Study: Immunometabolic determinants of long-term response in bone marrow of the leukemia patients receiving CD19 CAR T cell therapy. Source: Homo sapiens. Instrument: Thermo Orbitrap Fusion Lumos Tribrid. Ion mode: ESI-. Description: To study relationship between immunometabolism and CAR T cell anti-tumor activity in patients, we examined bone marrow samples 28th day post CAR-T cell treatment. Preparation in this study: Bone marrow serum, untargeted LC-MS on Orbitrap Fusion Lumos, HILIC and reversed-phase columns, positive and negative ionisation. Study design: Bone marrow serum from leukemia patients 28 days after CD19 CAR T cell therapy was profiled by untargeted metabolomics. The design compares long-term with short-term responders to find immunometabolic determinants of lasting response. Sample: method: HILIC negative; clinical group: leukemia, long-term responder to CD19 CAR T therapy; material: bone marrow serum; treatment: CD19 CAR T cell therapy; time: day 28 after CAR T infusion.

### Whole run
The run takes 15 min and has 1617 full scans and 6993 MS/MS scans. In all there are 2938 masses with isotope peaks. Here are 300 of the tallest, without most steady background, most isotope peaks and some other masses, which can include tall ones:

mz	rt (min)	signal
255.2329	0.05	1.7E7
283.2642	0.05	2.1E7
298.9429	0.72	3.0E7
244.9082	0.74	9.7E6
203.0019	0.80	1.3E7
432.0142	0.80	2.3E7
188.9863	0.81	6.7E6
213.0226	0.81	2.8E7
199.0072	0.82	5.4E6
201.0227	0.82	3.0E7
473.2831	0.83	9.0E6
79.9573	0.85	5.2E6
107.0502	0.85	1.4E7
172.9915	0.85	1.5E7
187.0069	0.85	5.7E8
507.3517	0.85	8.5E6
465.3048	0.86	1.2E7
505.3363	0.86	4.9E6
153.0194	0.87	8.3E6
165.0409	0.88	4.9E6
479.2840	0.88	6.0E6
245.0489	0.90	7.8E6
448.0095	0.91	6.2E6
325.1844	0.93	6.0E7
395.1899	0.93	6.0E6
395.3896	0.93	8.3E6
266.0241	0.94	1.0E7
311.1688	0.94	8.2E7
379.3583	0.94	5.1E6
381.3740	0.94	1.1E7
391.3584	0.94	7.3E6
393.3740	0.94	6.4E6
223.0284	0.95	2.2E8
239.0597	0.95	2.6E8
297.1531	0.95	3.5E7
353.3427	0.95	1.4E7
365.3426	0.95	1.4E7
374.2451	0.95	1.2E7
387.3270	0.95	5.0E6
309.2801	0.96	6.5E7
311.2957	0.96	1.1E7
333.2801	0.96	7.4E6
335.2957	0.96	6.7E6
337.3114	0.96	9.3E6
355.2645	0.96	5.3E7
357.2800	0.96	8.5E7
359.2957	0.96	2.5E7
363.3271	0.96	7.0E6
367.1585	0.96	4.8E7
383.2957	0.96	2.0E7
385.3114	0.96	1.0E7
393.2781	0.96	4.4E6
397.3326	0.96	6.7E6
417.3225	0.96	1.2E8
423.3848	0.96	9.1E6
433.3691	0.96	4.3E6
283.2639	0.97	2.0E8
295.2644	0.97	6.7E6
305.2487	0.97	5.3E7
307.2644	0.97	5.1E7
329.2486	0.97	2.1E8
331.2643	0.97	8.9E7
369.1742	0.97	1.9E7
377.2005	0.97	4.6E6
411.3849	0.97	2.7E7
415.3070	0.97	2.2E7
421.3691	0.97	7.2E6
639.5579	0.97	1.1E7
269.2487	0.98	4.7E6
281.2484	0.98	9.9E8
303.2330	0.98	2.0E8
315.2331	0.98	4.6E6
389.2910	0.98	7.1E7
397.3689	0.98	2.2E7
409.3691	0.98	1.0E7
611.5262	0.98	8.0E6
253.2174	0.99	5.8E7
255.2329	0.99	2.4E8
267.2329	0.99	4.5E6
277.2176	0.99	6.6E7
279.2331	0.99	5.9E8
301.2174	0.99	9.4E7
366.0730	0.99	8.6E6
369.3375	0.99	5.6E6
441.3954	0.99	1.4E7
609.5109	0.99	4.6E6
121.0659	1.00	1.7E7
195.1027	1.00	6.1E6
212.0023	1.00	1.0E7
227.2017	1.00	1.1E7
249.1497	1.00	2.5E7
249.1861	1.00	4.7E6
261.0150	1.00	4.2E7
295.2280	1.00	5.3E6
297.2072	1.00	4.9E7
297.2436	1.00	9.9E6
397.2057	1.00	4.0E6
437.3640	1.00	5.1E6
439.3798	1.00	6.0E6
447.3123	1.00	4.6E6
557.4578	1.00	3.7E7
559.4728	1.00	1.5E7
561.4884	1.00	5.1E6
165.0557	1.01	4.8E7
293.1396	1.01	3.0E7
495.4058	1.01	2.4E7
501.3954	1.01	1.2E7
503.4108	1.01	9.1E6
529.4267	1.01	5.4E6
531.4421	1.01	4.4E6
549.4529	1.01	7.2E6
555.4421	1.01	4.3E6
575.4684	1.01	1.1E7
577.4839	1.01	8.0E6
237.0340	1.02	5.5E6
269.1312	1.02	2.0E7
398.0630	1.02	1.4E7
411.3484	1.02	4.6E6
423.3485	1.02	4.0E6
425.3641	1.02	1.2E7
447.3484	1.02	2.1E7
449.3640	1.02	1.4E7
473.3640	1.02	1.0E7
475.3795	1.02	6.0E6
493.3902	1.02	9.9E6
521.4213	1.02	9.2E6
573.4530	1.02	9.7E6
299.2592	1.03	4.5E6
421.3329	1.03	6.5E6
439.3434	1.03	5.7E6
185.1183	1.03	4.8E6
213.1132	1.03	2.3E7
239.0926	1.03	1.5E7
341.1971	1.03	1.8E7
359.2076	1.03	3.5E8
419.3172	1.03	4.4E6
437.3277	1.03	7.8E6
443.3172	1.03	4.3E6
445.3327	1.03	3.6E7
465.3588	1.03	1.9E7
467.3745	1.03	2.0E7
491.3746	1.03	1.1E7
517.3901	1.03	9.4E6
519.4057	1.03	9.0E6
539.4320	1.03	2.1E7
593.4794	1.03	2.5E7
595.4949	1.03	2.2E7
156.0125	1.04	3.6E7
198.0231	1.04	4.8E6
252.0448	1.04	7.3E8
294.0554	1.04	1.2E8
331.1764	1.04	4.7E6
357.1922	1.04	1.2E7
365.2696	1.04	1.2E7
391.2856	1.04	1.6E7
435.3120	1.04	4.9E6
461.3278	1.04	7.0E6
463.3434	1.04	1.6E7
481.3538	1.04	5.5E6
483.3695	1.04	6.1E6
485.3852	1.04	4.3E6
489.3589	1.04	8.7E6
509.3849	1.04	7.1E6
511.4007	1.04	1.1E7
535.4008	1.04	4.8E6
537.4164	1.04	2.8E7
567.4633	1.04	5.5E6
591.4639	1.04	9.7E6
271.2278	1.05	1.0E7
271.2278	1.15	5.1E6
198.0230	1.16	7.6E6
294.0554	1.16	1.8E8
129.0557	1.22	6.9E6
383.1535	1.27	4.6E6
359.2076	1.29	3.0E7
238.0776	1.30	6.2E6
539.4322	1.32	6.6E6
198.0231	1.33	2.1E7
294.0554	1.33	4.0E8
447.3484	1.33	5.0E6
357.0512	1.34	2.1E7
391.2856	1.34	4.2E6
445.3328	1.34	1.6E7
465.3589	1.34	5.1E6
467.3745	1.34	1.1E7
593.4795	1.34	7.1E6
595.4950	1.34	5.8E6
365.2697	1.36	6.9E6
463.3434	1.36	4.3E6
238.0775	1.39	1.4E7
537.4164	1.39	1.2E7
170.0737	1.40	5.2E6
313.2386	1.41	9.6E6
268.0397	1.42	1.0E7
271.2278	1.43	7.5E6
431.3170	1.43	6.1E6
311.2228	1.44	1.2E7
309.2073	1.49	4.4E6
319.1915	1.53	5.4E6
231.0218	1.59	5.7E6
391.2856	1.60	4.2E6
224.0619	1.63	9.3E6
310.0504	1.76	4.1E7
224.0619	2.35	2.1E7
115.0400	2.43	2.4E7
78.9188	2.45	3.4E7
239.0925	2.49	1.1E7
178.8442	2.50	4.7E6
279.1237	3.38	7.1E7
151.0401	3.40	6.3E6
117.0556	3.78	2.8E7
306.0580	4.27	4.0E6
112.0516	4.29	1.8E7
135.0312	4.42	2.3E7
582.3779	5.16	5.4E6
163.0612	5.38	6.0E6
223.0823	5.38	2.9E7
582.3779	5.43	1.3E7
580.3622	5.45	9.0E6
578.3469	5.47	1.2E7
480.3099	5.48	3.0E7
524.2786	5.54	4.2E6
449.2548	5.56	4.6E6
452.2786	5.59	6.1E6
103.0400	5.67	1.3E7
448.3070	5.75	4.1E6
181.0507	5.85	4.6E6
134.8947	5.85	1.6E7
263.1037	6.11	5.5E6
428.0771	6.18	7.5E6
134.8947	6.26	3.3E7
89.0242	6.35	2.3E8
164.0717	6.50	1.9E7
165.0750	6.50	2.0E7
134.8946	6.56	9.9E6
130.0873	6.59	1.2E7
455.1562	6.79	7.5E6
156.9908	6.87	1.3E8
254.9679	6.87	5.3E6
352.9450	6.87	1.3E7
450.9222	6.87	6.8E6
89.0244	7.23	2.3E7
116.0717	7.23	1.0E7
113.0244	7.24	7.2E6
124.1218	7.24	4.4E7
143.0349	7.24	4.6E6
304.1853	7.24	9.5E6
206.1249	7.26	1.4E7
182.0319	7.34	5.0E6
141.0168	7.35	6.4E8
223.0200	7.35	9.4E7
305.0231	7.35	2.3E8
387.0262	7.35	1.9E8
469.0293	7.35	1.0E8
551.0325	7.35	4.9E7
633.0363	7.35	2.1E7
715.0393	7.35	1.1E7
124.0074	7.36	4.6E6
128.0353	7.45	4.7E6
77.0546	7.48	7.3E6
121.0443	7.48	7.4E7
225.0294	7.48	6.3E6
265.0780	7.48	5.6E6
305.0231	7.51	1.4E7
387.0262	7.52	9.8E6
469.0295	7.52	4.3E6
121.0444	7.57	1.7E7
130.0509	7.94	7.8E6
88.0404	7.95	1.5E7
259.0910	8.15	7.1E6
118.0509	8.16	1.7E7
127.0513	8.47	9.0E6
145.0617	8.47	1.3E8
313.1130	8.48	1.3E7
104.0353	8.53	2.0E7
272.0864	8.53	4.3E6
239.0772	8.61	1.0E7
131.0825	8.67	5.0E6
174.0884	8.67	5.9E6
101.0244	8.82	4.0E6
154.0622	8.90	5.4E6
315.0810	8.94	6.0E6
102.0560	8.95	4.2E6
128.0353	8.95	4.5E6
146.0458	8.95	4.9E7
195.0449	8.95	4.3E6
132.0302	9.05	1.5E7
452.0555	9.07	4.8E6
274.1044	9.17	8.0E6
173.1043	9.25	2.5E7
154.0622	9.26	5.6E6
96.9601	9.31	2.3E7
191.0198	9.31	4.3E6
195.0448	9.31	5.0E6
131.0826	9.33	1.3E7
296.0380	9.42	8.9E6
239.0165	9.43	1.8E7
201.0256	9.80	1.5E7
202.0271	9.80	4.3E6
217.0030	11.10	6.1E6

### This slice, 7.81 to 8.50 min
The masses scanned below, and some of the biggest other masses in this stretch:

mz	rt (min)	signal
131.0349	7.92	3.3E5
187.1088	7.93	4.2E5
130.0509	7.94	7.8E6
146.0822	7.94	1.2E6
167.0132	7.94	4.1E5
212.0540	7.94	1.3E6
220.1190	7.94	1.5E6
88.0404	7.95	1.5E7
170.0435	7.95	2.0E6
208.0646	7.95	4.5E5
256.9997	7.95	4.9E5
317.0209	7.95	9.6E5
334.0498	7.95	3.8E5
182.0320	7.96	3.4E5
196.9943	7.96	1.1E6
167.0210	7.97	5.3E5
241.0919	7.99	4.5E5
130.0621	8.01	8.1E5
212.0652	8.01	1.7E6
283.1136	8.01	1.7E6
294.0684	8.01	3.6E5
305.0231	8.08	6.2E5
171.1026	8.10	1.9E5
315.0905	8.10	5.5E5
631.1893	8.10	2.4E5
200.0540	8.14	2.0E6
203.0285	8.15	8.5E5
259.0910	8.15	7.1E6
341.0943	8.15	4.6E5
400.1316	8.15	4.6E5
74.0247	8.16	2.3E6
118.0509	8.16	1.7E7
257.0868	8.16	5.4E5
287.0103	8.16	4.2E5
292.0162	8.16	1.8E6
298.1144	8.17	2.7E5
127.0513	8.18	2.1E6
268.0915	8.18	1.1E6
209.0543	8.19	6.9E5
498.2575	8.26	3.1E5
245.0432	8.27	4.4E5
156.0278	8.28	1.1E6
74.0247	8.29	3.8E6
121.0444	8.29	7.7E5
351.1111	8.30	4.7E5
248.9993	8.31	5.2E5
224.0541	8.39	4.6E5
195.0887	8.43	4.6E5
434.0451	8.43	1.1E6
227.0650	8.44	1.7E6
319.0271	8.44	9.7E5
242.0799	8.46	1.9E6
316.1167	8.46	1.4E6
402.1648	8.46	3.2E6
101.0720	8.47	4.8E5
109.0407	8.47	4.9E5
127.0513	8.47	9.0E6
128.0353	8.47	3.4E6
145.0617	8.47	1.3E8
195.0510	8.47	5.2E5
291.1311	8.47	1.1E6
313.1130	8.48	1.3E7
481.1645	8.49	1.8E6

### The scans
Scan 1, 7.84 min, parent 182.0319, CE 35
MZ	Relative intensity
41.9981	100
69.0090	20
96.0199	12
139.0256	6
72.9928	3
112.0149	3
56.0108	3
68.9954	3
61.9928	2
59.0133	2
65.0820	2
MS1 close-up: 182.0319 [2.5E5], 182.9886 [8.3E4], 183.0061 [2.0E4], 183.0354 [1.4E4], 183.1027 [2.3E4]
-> Likely formula C5H5N5O3 ([M-H]-, ion C5H4N5O3-). Confidence 0.99.
Assigned peaks: 139.0256 C4H3N4O2-; 96.0199 C3H2N3O-; 69.0090 C2HN2O-; 41.9981 CNO-
Candidates for C5H5N5O3 [M-H]-, with the chance of each: Spiroiminodihydantoin, NC1=NC2(NC(=O)NC2=O)C(=O)N1 0.23; 5-amino-3,7-dihydropurine-2,6,8-trione, NC12NC(=O)N=C1NC(=O)NC2=O 0.12; 2-amino-4-hydroxy-1,9-dihydropurine-6,8-dione, NC1=NC2(O)NC(=O)N=C2C(=O)N1 0.05; other 0.60

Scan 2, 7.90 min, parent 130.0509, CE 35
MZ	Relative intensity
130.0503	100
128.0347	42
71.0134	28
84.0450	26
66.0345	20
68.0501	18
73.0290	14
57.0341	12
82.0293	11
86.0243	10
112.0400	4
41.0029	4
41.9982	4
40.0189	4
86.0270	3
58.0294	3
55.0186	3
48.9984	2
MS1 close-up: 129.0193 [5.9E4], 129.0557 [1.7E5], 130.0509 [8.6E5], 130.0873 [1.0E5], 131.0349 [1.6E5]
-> 4-hydroxyproline, C5H9NO3, [M-H]-, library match (level 2). SMILES O=C(O)C1CC(O)CN1.
Assigned peaks: 130.0503 precursor; 112.0400 C5H6NO2-; 86.0243 C3H4NO2-; 84.0450 C4H6NO-; 82.0293 C4H4NO-; 73.0290 C3H5O2-; 71.0134 C3H3O2-; 68.0501 C4H6N-; 66.0345 C4H4N-; 57.0341 C3H5O-; 55.0186 C3H3O-

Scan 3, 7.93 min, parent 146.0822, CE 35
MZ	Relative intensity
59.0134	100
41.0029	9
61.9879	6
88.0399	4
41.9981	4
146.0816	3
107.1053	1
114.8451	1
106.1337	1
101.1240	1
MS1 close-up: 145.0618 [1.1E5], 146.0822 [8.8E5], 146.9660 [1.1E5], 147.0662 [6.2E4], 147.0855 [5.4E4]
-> Likely formula C6H13NO3 ([M-H]-, ion C6H12NO3-). Confidence 0.97.
Assigned peaks: 146.0816 precursor; 88.0399 C3H6NO2-; 59.0134 C2H3O2-; 41.0029 C2HO-
Candidates for C6H13NO3 [M-H]-, with the chance of each: oxibetaine, C[N+](C)(CCO)CC(=O)[O-] 0.15; 3-(3-hydroxypropylamino)propanoic acid, O=C(O)CCNCCCO 0.04; other 0.81

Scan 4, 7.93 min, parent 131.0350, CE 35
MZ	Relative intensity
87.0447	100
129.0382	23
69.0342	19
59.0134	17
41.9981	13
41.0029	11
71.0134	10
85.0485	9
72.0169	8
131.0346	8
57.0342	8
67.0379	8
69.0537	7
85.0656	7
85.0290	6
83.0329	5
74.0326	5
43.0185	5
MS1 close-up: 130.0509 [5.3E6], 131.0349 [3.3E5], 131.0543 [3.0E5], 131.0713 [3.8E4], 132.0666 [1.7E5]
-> The ion is C5H7O4-. Confidence 1.00.
Assigned peaks: 131.0346 precursor; 87.0447 C4H7O2-; 85.0290 C4H5O2-; 71.0134 C3H3O2-; 69.0342 C4H5O-; 59.0134 C2H3O2-; 57.0342 C3H5O-; 43.0185 C2H3O-; 41.0029 C2HO-

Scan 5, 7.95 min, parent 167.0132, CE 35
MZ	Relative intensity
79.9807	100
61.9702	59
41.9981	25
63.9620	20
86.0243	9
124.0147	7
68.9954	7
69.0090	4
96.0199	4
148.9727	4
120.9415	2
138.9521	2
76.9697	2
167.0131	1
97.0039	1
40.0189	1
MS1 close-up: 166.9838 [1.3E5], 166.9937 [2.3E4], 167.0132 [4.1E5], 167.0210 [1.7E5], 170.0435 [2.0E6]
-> Likely formula C3H8N2O4S ([M-H]-, ion C3H7N2O4S-). Confidence 0.99.
Assigned peaks: 167.0131 precursor; 86.0243 C3H4NO2-; 69.0090 C2HN2O-; 41.9981 CNO-
Candidates for C3H8N2O4S [M-H]-, with the chance of each: 3-Sulfamoylalanine, NC(CS(N)(=O)=O)C(=O)O 0.18; other 0.82

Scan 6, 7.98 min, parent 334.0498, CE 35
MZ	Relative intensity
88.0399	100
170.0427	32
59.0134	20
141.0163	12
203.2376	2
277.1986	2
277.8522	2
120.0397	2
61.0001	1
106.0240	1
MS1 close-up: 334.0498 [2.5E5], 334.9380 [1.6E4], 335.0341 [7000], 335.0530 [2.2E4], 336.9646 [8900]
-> Fragments with one fitting formula: 88.0399 C3H6NO2-, 59.0134 C2H3O2-.

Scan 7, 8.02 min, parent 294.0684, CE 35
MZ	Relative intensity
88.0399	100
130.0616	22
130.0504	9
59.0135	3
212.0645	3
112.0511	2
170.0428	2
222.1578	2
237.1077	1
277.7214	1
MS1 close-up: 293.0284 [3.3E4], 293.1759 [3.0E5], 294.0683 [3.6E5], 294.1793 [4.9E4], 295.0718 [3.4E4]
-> Fragments with one fitting formula: 130.0504 C5H8NO3-, 88.0399 C3H6NO2-.

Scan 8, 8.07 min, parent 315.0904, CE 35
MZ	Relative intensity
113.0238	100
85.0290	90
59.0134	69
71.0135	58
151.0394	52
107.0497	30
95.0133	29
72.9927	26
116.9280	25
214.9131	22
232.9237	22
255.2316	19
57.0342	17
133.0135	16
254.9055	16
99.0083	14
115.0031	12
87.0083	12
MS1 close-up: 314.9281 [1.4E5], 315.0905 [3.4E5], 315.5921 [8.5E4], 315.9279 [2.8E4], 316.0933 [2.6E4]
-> Ranked ion formulas (unconfirmed): C14H19O6S- 0.51. Top candidate: [M-H]- of C14H20O6S. If C14H19O6S-: assigned ions: 151.0394 C8H7O3-, 133.0135 C4H5O5-, 115.0031 C4H3O4-, 113.0238 C5H5O3-, 107.0497 C7H7O-, 99.0083 C4H3O3-, 95.0133 C5H3O2-, 87.0083 C3H3O3-, 85.0290 C4H5O2-, 72.9927 C2HO3-, 71.0135 C3H3O2-, 59.0134 C2H3O2-, 57.0342 C3H5O-.

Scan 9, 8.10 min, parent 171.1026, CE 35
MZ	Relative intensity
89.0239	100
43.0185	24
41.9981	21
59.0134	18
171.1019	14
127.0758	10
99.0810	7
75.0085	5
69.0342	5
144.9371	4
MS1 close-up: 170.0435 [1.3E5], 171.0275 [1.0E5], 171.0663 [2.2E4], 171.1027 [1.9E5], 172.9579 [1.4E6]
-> The ion is C9H15O3-. Confidence 1.00.
Assigned peaks: 171.1019 precursor; 127.0758 C7H11O2-; 99.0810 C6H11O-; 89.0239 C3H5O3-; 75.0085 C2H3O3-; 69.0342 C4H5O-; 59.0134 C2H3O2-; 43.0185 C2H3O-

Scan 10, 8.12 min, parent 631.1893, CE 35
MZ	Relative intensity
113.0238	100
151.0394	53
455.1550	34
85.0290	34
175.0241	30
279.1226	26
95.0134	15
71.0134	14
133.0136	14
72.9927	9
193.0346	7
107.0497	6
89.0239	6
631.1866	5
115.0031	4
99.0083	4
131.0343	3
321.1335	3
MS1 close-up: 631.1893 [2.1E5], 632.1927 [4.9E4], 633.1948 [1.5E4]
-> The ion is C27H35O17-. Confidence 0.96.
Assigned peaks: 631.1866 precursor; 455.1550 C21H27O11-; 279.1226 C15H19O5-; 193.0346 C6H9O7-; 175.0241 C6H7O6-; 151.0394 C8H7O3-; 133.0136 C4H5O5-; 115.0031 C4H3O4-; 113.0238 C5H5O3-; 107.0497 C7H7O-; 95.0134 C5H3O2-; 89.0239 C3H5O3-; 85.0290 C4H5O2-; 72.9927 C2HO3-; 71.0134 C3H3O2-

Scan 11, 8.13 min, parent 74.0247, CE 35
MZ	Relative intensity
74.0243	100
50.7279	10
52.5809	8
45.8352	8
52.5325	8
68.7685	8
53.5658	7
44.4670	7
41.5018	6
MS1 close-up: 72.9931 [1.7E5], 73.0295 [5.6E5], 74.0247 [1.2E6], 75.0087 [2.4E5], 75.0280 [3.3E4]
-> The ion is C2H4NO2-. May be an in-source fragment.

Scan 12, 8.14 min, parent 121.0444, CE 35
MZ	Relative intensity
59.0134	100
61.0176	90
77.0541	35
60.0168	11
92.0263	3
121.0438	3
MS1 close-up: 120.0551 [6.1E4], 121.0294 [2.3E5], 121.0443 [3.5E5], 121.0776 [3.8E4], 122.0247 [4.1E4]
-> Losses from the precursor: CO2 to 77.0541.

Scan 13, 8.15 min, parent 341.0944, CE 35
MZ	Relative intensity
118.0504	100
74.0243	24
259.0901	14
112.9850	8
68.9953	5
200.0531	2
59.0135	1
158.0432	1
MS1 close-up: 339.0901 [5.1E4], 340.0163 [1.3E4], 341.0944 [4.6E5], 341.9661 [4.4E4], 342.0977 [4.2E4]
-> Fragments with one fitting formula: 118.0504 C4H8NO3-, 74.0243 C2H4NO2-. Ranked ion formulas (unconfirmed): C18H14FN2O4- 0.18.

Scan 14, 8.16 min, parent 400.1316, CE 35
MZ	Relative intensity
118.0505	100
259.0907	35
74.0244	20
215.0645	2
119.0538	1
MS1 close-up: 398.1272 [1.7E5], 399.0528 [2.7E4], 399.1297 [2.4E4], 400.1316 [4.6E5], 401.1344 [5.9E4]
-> Fragments with one fitting formula: 118.0505 C4H8NO3-, 74.0244 C2H4NO2-.

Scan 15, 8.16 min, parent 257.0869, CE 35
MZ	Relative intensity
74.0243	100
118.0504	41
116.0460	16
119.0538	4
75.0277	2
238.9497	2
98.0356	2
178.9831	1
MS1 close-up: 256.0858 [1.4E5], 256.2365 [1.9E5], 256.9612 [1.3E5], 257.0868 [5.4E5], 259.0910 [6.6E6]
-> Fragments with one fitting formula: 118.0504 C4H8NO3-, 74.0243 C2H4NO2-.

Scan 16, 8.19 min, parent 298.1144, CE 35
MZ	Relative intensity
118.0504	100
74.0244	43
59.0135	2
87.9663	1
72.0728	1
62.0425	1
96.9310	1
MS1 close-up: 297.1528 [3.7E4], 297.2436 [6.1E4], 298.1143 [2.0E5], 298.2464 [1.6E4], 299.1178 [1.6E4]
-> The ion is C10H20NO9-. Confidence 0.99.
Assigned peaks: 118.0504 C4H8NO3-; 74.0244 C2H4NO2-

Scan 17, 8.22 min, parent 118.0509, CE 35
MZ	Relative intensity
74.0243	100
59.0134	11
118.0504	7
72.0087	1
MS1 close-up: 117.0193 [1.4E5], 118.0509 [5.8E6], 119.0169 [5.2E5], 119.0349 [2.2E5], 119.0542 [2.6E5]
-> [M-H]- of C4H9NO3; best candidate, uncertain: threonine, CC(O)C(N)C(=O)O. Confidence 0.70. Likely class: Carboxylic acids and derivatives.
Assigned peaks: 118.0504 precursor; 74.0243 C2H4NO2-; 59.0134 C2H3O2-
Candidates for C4H9NO3 [M-H]-, with the chance of each: threonine, CC(O)C(N)C(=O)O 0.70; other 0.30

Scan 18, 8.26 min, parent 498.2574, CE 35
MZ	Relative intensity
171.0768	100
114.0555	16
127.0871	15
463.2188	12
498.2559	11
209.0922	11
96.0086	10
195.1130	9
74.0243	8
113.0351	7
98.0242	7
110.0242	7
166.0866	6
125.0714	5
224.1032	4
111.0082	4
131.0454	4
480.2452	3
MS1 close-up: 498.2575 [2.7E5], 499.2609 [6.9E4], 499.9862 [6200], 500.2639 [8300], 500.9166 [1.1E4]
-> Losses from the precursor: H2O + NH3 to 463.2188. Ranked ion formulas (unconfirmed): C22H36N5O8- 0.58. Top candidate: [M-H]- of C22H37N5O8. If C22H36N5O8-: assigned ions: 463.2188 C22H31N4O7-, 209.0922 C10H13N2O3-, 195.1130 C10H15N2O2-, 171.0768 C7H11N2O3-, 166.0866 C9H12NO2-, 127.0871 C6H11N2O-, 125.0714 C6H9N2O-, 114.0555 C5H8NO2-, 113.0351 C4H5N2O2-, 110.0242 C5H4NO2-, 98.0242 C4H4NO2-, 96.0086 C4H2NO2-, 74.0243 C2H4NO2-.

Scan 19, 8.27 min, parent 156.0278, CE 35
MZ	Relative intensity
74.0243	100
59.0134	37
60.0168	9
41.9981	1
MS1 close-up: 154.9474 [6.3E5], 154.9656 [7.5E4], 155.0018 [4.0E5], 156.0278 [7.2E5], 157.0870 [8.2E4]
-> Best ion formula, uncertain: C4H7NNaO4-. This ion alone may not settle the call. Confidence 0.86.
Assigned peaks: 74.0243 C2H4NO2-; 59.0134 C2H3O2-

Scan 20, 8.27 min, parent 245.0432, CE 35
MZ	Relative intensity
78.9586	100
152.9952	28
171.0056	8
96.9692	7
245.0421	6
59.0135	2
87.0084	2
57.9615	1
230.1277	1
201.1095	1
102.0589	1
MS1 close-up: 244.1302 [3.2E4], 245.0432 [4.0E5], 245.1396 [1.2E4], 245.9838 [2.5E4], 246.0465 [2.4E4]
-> [M-H]- of C6H15O8P; best candidate, uncertain: glycero-3-phospho-(1'-glycerol), O=P(O)(OCC(O)CO)OCC(O)CO. Confidence 0.63.
Assigned peaks: 245.0421 precursor; 171.0056 C3H8O6P-; 152.9952 C3H6O5P-; 96.9692 H2O4P-; 78.9586 O3P-
Candidates for C6H15O8P [M-H]-, with the chance of each: glycero-3-phospho-(1'-glycerol), O=P(O)(OCC(O)CO)OCC(O)CO 0.63; bis(1,3-dihydroxypropan-2-yl) hydrogen phosphate, O=P(O)(OC(CO)CO)OC(CO)CO 0.10; O=P(O)(OCC(O)CO)OC(CO)CO 0.04; other 0.23

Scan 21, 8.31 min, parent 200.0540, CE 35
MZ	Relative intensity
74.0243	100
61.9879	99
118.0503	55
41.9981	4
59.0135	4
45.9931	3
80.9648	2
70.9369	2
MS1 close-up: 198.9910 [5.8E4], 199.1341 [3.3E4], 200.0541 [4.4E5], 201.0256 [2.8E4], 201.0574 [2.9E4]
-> Comes out with scan 17, and together they fit one molecule, C4H9NO3, as [M-H]- there and [M-H+CH3COONa]- here. That would make the ion C6H11NNaO5-.
Assigned peaks: 118.0503 C4H8NO3-; 74.0243 C2H4NO2-; 41.9981 CNO-

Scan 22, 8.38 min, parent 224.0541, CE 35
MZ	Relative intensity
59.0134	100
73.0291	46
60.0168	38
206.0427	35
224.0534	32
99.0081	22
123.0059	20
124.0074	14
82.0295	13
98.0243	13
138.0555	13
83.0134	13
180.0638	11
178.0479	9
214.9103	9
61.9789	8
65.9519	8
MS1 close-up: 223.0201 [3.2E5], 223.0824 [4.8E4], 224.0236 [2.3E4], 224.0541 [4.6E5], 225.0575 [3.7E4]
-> Losses from the precursor: H2O to 206.0427, CO2 to 180.0638. Fragments with one fitting formula: 138.0555 C7H8NO2-, 99.0081 C4H3O3-, 98.0243 C4H4NO2-, 83.0134 C4H3O2-, 82.0295 C4H4NO-, 73.0291 C3H5O2-, 59.0134 C2H3O2-.

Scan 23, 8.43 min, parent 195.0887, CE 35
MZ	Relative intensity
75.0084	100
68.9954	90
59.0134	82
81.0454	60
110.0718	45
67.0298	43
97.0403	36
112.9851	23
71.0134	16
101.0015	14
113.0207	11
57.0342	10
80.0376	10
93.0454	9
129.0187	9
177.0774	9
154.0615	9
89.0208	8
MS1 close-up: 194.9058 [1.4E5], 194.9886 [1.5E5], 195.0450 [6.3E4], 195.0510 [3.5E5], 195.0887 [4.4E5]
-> Fragments with one fitting formula: 154.0615 C6H8N3O2-, 110.0718 C5H8N3-, 97.0403 C4H5N2O-, 93.0454 C5H5N2-, 81.0454 C4H5N2-, 75.0084 C2H3O3-, 67.0298 C3H3N2-, 59.0134 C2H3O2-, 57.0342 C3H5O-. The spectrum may be mixed.

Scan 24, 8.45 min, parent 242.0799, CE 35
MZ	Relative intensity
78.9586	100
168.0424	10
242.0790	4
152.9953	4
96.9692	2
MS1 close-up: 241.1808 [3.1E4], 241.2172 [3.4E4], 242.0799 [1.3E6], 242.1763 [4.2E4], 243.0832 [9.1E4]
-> The ion is C7H17NO6P-. Confidence 1.00.
Assigned peaks: 242.0790 precursor; 168.0424 C4H11NO4P-; 78.9586 O3P-

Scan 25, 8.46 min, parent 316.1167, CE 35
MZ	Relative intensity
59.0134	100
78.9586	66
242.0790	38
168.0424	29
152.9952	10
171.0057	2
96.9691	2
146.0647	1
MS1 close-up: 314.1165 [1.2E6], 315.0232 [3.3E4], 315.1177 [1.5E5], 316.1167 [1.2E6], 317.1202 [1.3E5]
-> [M+CH3COO]- of C8H20NO6P: Glycero-3-phosphocholine, C[N+](C)(C)CCOP(=O)([O-])OCC(O)CO. Confidence 0.99.
Assigned peaks: 242.0790 C7H17NO6P-; 168.0424 C4H11NO4P-; 152.9952 C3H6O5P- glycerophosphate minus water; 78.9586 O3P- metaphosphate; 59.0134 C2H3O2-
Candidates for C8H20NO6P [M+CH3COO]-, with the chance of each: Glycero-3-phosphocholine, C[N+](C)(C)CCOP(=O)([O-])OCC(O)CO 0.99; other 0.01

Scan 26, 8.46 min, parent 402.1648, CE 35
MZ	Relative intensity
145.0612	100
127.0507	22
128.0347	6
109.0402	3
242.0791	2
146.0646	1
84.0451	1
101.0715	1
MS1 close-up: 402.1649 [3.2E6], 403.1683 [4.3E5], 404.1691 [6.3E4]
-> Fragments with one fitting formula: 145.0612 C5H9N2O3-, 128.0347 C5H6NO3-, 127.0507 C5H7N2O2-.

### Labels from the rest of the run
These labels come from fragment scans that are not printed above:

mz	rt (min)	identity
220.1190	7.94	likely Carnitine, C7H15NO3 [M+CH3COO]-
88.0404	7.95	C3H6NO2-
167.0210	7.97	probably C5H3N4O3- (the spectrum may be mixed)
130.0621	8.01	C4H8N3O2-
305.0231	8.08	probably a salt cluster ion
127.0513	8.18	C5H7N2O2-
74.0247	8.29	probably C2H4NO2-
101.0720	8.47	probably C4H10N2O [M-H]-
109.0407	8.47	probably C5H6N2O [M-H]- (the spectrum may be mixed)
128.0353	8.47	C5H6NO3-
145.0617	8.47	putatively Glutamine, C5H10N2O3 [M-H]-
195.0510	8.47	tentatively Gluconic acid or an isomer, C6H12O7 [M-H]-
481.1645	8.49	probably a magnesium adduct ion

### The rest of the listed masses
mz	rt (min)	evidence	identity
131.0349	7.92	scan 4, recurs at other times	C5H7O4- (perhaps background, or a peak's tail)
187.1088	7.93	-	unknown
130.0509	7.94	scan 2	putatively 4-hydroxyproline, C5H9NO3 [M-H]-
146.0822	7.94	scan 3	probably C6H13NO3 [M-H]-
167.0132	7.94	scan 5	probably C3H8N2O4S [M-H]-
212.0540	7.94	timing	probably [M-H+CH3COONa]- of the molecule that gives 130.0509 (putatively 4-hydroxyproline)
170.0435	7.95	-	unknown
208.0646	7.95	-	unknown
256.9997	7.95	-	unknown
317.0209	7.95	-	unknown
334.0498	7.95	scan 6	unknown
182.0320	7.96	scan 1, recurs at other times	probably C5H5N5O3 [M-H]- (perhaps background, or a peak's tail)
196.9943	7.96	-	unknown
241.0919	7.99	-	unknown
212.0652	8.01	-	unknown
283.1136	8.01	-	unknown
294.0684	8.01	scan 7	unknown
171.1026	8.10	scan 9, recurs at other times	C9H15O3- (perhaps background, or a peak's tail)
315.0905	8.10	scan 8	unknown
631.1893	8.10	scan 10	C27H35O17-
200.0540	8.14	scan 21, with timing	probably [M-H+CH3COONa]- of the molecule that gives 118.0509 (tentatively threonine)
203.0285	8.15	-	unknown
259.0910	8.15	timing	probably [2M+Na-2H]- of the molecule that gives 118.0509 (tentatively threonine)
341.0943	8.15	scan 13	unknown
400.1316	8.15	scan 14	unknown
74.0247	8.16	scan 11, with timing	C2H4NO2-, probably an in-source fragment of the molecule that gives 118.0509 (tentatively threonine)
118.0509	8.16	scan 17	tentatively threonine, C4H9NO3 [M-H]-
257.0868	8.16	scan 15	unknown
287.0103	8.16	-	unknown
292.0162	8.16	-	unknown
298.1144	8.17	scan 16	C10H20NO9-
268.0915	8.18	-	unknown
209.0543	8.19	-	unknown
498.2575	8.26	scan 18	unknown
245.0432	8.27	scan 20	tentatively glycero-3-phospho-(1'-glycerol), C6H15O8P [M-H]-
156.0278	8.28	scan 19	tentatively C4H7NNaO4-
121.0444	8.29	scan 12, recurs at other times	unknown (perhaps background, or a peak's tail)
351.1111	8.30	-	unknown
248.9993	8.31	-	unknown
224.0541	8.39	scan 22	unknown
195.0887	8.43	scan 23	unknown
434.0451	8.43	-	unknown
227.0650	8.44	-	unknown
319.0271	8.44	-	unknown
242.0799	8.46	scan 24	C7H17NO6P-
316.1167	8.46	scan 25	Glycero-3-phosphocholine, C8H20NO6P [M+CH3COO]-
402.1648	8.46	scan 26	unknown
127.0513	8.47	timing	probably [M-H-H2O]- of the molecule that gives 145.0617 (putatively Glutamine)
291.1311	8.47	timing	probably [2M-H]- of the molecule that gives 145.0617 (putatively Glutamine)
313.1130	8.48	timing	probably [2M+Na-2H]- of the molecule that gives 145.0617 (putatively Glutamine)

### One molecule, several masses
- At 7.94 min, 2 masses probably come from one molecule, putatively 4-hydroxyproline (C5H9NO3): 130.0509 [M-H]- and 212.0540 [M-H+CH3COONa]-.
- At 8.16 min, 4 masses probably come from one molecule, tentatively threonine (C4H9NO3): 118.0509 [M-H]-, 200.0540 [M-H+CH3COONa]-, 259.0910 [2M+Na-2H]- and 74.0247 fragment.
- At 8.47 min, 4 masses probably come from one molecule, putatively Glutamine (C5H10N2O3): 145.0617 [M-H]-, 127.0513 [M-H-H2O]-, 291.1311 [2M-H]- and 313.1130 [2M+Na-2H]-.